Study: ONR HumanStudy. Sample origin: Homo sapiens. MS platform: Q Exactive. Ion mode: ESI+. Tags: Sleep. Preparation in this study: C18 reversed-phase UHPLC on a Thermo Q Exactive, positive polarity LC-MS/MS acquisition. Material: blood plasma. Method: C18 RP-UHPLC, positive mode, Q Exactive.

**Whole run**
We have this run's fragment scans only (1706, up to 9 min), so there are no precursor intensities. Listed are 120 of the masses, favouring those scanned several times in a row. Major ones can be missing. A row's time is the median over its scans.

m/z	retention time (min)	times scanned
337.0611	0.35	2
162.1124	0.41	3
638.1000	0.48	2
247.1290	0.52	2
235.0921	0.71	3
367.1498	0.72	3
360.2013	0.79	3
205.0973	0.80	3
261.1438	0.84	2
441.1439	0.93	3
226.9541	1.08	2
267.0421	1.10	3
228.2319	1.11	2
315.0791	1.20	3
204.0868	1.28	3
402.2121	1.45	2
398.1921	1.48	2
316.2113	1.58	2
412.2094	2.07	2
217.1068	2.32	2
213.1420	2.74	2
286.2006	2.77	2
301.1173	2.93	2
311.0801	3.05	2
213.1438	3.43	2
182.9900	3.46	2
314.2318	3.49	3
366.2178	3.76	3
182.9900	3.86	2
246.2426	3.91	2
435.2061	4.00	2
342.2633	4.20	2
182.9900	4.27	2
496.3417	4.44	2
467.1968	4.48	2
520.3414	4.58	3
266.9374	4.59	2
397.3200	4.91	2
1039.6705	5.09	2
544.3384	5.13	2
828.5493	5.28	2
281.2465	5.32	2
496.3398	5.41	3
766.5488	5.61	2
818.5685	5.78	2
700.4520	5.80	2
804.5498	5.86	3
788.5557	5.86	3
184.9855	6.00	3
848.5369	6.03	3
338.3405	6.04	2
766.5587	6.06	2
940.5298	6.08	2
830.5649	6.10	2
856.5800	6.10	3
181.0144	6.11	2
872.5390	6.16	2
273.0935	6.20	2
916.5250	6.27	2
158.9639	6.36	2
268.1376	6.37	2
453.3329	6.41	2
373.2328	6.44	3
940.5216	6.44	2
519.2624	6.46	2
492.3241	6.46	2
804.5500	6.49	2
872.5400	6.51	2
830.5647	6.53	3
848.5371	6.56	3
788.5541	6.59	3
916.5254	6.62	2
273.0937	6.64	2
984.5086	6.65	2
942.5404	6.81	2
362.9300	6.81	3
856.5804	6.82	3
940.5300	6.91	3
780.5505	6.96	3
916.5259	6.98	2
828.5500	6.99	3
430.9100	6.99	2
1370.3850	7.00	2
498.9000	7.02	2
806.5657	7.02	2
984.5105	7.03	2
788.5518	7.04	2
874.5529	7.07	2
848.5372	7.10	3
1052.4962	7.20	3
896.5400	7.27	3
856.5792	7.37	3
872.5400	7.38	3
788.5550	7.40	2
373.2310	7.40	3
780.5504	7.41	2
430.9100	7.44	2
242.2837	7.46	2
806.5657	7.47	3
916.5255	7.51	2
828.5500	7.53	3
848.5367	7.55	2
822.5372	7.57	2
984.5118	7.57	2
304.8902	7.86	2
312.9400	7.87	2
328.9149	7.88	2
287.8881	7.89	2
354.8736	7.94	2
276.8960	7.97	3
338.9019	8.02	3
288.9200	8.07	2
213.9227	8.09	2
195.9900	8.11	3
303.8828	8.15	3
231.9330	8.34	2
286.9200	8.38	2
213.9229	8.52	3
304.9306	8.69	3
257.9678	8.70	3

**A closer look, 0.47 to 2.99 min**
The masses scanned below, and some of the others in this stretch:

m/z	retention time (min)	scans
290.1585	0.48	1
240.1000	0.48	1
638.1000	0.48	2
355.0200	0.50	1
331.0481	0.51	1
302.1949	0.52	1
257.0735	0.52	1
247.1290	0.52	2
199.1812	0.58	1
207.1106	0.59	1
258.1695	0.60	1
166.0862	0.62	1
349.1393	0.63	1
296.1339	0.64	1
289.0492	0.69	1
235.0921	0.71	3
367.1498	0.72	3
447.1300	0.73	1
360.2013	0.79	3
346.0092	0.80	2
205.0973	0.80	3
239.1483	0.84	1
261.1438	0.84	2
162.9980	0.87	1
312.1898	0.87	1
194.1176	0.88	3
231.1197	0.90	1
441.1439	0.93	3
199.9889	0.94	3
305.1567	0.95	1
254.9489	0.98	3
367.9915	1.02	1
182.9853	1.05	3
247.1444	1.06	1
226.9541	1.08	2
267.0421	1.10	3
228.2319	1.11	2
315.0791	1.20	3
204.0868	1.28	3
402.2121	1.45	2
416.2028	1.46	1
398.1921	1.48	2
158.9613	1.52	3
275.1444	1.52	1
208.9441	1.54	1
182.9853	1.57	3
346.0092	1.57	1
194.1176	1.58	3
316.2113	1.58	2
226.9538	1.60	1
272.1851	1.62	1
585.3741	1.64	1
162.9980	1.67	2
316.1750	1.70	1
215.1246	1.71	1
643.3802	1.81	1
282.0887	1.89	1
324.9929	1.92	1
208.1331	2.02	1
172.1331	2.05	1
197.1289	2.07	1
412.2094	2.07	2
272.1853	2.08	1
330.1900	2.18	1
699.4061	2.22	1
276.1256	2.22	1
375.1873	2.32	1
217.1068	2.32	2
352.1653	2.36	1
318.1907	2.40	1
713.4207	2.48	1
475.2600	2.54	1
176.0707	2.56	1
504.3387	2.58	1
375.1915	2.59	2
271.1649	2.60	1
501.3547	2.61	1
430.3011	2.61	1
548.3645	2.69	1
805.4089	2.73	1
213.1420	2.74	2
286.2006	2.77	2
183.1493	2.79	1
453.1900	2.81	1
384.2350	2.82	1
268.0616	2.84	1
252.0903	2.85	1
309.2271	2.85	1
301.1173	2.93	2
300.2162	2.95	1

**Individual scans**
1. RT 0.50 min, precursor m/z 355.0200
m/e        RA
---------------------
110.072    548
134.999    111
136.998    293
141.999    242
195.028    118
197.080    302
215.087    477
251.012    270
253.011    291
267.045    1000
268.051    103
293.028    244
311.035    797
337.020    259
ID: Not annotated.

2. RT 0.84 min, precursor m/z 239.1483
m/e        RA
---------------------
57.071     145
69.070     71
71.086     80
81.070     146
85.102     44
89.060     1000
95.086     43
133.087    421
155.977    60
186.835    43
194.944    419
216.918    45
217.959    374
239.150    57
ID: [M+H]+ of C10H22O6, probably pentaethylene glycol, OCCOCCOCCOCCOCCO. Estimated probability 0.74.
Ranked candidates for C10H22O6 [M+H]+:
- 74% pentaethylene glycol, OCCOCCOCCOCCOCCO
- 26% not listed
Assigned peaks:
- m/z 57.071 C4H9+
- m/z 69.070 C5H9+
- m/z 71.086 C5H11+
- m/z 81.070 C6H9+
- m/z 85.102 C6H13+
- m/z 89.060 C4H9O2+ (*CCOCCO)
- m/z 95.086 C7H11+
- m/z 239.150 C10H23O6+ precursor

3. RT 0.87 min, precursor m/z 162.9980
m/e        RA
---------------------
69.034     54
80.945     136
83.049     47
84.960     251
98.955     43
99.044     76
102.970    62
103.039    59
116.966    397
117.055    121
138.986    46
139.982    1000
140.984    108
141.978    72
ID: Likely inorganic or metal-containing ion. A better scan would help confirm this. Estimated probability 0.78.

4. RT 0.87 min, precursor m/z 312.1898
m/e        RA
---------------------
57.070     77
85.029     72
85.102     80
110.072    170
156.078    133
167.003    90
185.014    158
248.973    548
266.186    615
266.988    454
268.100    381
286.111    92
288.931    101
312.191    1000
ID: Losses from the precursor: CH2O2 to 266.186. By mass alone: 85.102 C6H13+, 85.029 C4H5O2+, 57.070 C4H9+.

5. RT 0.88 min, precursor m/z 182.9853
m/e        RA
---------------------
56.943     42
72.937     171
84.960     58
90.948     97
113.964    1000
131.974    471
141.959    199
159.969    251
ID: Likely inorganic or metal-containing ion. Estimated probability 0.80.

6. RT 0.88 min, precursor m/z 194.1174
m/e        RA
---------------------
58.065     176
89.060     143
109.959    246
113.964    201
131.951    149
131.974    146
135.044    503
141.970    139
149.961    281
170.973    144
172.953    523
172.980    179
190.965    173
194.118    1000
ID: Ion formula probably C11H16NO2+. Much of the strong signal is not assigned to this ion.

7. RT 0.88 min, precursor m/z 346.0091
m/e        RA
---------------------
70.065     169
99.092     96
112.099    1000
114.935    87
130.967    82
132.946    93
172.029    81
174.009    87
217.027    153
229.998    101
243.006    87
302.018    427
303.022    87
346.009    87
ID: Losses from the precursor: CO2 to 302.018. By mass alone: 99.092 C5H11N2+, 70.065 C4H8N+. Commonly read as 70.065 (proline immonium), though other structures fit.

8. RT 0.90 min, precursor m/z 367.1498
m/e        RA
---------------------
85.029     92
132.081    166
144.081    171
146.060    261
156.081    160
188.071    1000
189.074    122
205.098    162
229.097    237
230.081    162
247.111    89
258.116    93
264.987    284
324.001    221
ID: [M+H]+ of C17H22N2O7; best candidate, uncertain: Tryptophan 2-C-mannoside, NC(Cc1c(C2OC(CO)C(O)C(O)C2O)[nH]c2ccccc12)C(=O)O. Estimated probability 0.54.
Ranked candidates for C17H22N2O7 [M+H]+:
- 54% Tryptophan 2-C-mannoside, NC(Cc1c(C2OC(CO)C(O)C(O)C2O)[nH]c2ccccc12)C(=O)O
- 17% 1-beta-D-Glucopyranosyl-L-tryptophan, NC(Cc1cn(C2OC(CO)C(O)C(O)C2O)c2ccccc12)C(=O)O
- 29% not listed
Assigned peaks:
- m/z 85.029 C4H5O2+
- m/z 132.081 C9H10N+
- m/z 144.081 C10H10N+
- m/z 146.060 C9H8NO+
- m/z 156.081 C11H10N+
- m/z 188.071 C11H10NO2+
- m/z 205.098 C11H13N2O2+
- m/z 229.097 C13H13N2O2+
- m/z 230.081 C13H12NO3+

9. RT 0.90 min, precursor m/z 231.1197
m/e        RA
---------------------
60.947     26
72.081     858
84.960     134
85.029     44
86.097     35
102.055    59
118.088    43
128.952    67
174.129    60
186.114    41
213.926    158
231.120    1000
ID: No annotation.

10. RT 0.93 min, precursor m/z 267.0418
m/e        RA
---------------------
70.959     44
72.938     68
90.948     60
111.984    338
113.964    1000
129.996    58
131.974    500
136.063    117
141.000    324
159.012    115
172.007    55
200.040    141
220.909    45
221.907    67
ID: Reads as iron adduct ion (FeC10H15N2O3+). Estimated probability 0.91.

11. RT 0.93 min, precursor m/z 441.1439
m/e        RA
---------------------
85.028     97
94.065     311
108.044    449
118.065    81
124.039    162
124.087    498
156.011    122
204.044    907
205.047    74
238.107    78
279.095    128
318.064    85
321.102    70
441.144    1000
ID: [M+H]+ of C18H24N4O7S, probably Cc1cc(C)nc(NS(=O)(=O)c2ccc(NC3OC(CO)C(O)C(O)C3O)cc2)n1. Estimated probability 0.72.
Ranked candidates for C18H24N4O7S [M+H]+:
- 72% Cc1cc(C)nc(NS(=O)(=O)c2ccc(NC3OC(CO)C(O)C(O)C3O)cc2)n1
- 28% not listed
Assigned peaks:
- m/z 85.028 C4H5O2+
- m/z 94.065 C6H8N+
- m/z 108.044 C6H6NO+
- m/z 118.065 C8H8N+
- m/z 124.039 C6H6NO2+
- m/z 124.087 C6H10N3+ (*Nc1nc(C)cc(C)n1)
- m/z 156.011 C6H6NO2S+
- m/z 238.107 C12H16NO4+
- m/z 318.064 C12H16NO7S+ (*S(=O)(=O)c1ccc(NC2OC(CO)C(O)C(O)C2O)cc1)
- m/z 441.144 C18H25N4O7S+ precursor

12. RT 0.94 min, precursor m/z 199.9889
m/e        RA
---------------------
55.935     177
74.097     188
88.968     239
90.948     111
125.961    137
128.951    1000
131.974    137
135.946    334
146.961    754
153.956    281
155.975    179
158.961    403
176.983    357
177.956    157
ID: Likely inorganic or metal-containing ion. Estimated probability 0.80.

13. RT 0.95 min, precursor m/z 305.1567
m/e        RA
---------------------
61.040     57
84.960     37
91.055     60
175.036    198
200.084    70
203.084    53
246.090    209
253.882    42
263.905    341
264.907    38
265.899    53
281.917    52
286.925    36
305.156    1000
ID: Composition C12H26NaO7+; not identified further. This ion alone may not settle the call.

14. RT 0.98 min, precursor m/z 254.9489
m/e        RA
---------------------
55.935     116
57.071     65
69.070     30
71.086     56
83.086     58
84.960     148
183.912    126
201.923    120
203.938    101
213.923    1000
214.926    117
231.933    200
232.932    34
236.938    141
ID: Likely inorganic or metal-containing ion. Estimated probability 0.80.

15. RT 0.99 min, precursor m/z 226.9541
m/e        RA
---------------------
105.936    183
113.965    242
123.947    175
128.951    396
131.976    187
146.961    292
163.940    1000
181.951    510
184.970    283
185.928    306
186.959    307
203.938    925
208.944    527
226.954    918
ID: Likely salt cluster ion. Estimated probability 0.80.

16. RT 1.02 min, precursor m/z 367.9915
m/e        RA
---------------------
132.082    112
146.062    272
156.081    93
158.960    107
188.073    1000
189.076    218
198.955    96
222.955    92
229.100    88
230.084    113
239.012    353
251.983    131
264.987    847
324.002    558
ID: Likely metal adduct ion. A better scan would help confirm this. Estimated probability 0.76.

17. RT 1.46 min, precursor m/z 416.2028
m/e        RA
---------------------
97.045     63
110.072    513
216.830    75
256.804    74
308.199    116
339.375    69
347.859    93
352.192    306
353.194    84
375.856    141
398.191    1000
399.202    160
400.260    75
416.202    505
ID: Losses from the precursor: H2O to 398.191. Tentative formulas, best first: C24H28F2NO3+ 0.12.

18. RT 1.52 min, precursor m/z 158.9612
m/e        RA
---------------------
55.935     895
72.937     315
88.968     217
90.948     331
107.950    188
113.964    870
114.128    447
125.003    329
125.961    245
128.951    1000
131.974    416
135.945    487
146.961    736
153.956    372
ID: Likely inorganic or metal-containing ion. Estimated probability 0.80.

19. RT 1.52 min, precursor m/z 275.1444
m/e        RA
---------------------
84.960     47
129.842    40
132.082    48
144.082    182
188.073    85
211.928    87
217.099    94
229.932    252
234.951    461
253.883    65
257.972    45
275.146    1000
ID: Likely inorganic or metal-containing ion. A better scan would help confirm this. Estimated probability 0.66.

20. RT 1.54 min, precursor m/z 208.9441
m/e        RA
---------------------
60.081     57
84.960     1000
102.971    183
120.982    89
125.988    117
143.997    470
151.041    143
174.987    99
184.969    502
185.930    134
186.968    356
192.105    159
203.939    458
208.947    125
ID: Likely inorganic or metal-containing ion. Estimated probability 0.80.

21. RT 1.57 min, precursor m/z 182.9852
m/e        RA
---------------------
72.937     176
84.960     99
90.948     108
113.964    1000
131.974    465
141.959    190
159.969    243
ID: Likely inorganic or metal-containing ion. Estimated probability 0.80.

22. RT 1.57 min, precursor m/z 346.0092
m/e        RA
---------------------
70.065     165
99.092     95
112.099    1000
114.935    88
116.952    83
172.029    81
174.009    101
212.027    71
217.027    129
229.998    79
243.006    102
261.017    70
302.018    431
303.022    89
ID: Losses from the precursor: CO2 to 302.018. By mass alone: 99.092 C5H11N2+, 70.065 C4H8N+. Commonly read as 70.065 (proline immonium), though other structures fit.

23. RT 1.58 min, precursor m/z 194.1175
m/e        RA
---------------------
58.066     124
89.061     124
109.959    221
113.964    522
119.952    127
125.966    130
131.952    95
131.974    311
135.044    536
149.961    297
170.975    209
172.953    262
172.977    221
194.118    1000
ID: Ion formula probably C11H16NO2+. Much of the strong signal is not assigned to this ion.

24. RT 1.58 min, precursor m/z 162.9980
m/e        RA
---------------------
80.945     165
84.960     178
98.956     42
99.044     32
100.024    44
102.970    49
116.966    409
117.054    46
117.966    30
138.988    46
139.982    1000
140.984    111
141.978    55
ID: Likely inorganic or metal-containing ion. A better scan would help confirm this. Estimated probability 0.78.

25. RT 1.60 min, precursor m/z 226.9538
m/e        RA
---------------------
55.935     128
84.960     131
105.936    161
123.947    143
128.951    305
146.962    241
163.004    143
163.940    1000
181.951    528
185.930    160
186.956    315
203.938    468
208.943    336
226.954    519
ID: Likely salt cluster ion. Estimated probability 0.80.

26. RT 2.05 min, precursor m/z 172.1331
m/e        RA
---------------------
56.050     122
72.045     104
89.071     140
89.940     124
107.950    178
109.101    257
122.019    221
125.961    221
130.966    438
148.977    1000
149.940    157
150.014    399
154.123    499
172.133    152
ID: Ion formula probably C9H18NO2+. Much of the strong signal is not assigned to this ion.

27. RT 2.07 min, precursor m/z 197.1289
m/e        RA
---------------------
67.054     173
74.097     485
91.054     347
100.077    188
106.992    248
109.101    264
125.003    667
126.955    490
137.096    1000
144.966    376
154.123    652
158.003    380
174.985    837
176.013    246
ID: Ion formula probably C10H17N2O2+. Much of the strong signal is not assigned to this ion.

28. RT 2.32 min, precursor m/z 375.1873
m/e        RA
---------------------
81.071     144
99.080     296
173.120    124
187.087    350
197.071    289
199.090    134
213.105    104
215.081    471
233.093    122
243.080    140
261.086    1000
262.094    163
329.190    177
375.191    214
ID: By mass alone: 81.071 C6H9+.

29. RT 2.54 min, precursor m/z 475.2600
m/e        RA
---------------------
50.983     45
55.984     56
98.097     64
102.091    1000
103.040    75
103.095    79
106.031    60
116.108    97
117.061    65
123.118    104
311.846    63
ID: By mass alone: 123.118 C9H15+, 116.108 C6H14NO+, 103.040 C4H7O3+, 98.097 C6H12N+.

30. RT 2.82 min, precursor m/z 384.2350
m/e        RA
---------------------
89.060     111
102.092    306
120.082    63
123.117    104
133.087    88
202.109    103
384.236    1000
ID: Ion formula probably C18H35NNaO6+. This ion alone may not settle the call. Estimated probability 0.72.
Assigned peaks:
- m/z 89.060 C4H9O2+
- m/z 102.092 C5H12NO+
- m/z 120.082 C8H10N+
- m/z 123.117 C9H15+
- m/z 384.236 C18H35NNaO6+ precursor

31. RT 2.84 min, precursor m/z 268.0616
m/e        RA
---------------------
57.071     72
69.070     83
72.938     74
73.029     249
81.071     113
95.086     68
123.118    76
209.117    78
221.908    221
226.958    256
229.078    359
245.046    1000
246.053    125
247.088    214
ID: By mass alone: 73.029 C3H5O2+, 57.071 C4H9+.

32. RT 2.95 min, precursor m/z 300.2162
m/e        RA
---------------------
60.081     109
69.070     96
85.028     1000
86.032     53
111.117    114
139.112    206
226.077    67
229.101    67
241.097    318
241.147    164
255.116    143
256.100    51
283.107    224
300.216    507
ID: Composition C16H30NO4+; not identified further. Estimated probability 0.96. Likely class: Fatty Acyls. A better scan would help confirm this.
Assigned peaks:
- m/z 60.081 C3H10N+
- m/z 69.070 C5H9+
- m/z 85.028 C4H5O2+
- m/z 111.117 C8H15+
- m/z 139.112 C9H15O+
- m/z 300.216 C16H30NO4+ precursor

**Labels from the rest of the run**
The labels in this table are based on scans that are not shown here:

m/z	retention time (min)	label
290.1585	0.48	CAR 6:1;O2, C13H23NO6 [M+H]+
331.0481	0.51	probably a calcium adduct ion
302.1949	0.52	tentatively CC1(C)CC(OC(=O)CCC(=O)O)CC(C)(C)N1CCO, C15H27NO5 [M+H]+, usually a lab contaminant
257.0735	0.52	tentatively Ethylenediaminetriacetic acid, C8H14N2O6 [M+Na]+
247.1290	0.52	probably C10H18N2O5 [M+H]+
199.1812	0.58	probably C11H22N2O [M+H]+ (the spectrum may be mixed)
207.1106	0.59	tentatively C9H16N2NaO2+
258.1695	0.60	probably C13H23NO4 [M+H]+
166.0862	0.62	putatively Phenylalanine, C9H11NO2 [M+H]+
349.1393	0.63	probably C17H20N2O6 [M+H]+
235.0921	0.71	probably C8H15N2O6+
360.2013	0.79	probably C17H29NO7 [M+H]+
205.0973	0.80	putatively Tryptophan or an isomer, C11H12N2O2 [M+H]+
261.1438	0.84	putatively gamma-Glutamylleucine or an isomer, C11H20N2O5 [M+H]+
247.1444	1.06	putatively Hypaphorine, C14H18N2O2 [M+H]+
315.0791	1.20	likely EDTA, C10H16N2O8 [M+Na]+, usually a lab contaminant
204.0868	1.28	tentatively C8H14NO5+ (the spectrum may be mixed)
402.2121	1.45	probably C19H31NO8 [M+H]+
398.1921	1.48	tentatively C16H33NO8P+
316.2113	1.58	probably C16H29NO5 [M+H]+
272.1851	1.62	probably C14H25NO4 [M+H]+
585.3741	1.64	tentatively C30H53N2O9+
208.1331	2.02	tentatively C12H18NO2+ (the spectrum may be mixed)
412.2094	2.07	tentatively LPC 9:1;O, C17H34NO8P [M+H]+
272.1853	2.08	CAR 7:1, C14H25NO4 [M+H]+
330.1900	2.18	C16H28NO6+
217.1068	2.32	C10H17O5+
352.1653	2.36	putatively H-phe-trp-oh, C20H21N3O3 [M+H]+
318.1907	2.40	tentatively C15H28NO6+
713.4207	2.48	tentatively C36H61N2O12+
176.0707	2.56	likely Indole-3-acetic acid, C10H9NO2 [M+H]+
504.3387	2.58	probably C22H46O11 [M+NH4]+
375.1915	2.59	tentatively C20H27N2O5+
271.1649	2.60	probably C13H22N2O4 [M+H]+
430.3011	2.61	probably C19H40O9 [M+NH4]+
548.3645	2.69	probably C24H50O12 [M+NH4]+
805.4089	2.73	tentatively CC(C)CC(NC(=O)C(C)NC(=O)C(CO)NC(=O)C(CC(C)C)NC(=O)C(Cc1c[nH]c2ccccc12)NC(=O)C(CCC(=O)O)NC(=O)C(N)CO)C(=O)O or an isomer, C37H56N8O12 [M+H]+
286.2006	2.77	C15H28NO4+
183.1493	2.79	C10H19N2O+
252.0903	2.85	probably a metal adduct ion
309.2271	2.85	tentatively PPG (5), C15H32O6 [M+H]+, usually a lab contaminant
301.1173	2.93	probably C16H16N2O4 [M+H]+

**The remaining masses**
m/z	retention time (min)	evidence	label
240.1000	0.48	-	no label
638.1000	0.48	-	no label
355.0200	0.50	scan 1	no label
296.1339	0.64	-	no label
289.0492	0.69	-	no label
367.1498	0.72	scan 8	tentatively Tryptophan 2-C-mannoside, C17H22N2O7 [M+H]+
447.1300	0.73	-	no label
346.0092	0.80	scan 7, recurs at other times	no label (perhaps background, or a peak's tail)
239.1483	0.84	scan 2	likely pentaethylene glycol, C10H22O6 [M+H]+, usually a lab contaminant
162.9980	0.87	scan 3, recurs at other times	probably an inorganic or metal-containing ion (perhaps background, or a peak's tail)
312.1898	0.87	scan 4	no label
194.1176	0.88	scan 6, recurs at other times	tentatively C11H16NO2+ (the spectrum may be mixed) (perhaps background, or a peak's tail)
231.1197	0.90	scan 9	no label
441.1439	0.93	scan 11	likely Cc1cc(C)nc(NS(=O)(=O)c2ccc(NC3OC(CO)C(O)C(O)C3O)cc2)n1, C18H24N4O7S [M+H]+
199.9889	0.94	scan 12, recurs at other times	probably an inorganic or metal-containing ion (perhaps background, or a peak's tail)
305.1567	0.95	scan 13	probably C12H26NaO7+
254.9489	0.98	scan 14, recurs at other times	probably an inorganic or metal-containing ion (perhaps background, or a peak's tail)
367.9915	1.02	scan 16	probably a metal adduct ion
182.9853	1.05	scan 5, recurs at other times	probably an inorganic or metal-containing ion (perhaps background, or a peak's tail)
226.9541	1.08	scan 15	probably a salt cluster ion
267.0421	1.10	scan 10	probably an iron adduct ion
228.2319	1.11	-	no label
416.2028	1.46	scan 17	no label
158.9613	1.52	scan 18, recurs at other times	probably an inorganic or metal-containing ion (perhaps background, or a peak's tail)
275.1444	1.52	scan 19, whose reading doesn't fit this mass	no label
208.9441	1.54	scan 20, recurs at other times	probably an inorganic or metal-containing ion (perhaps background, or a peak's tail)
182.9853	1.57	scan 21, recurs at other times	probably an inorganic or metal-containing ion (perhaps background, or a peak's tail)
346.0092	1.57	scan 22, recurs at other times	no label (perhaps background, or a peak's tail)
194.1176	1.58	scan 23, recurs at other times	tentatively C11H16NO2+ (the spectrum may be mixed) (perhaps background, or a peak's tail)
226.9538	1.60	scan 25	probably a salt cluster ion
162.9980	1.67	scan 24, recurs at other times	probably an inorganic or metal-containing ion (perhaps background, or a peak's tail)
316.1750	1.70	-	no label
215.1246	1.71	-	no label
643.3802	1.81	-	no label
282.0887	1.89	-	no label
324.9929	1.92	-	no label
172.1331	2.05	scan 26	tentatively C9H18NO2+ (the spectrum may be mixed)
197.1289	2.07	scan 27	tentatively C10H17N2O2+ (the spectrum may be mixed)
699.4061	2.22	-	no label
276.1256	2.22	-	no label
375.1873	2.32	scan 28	no label
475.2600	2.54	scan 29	no label
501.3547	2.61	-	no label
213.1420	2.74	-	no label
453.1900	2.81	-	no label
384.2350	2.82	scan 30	tentatively C18H35NNaO6+
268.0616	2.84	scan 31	no label
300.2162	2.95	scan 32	probably C16H30NO4+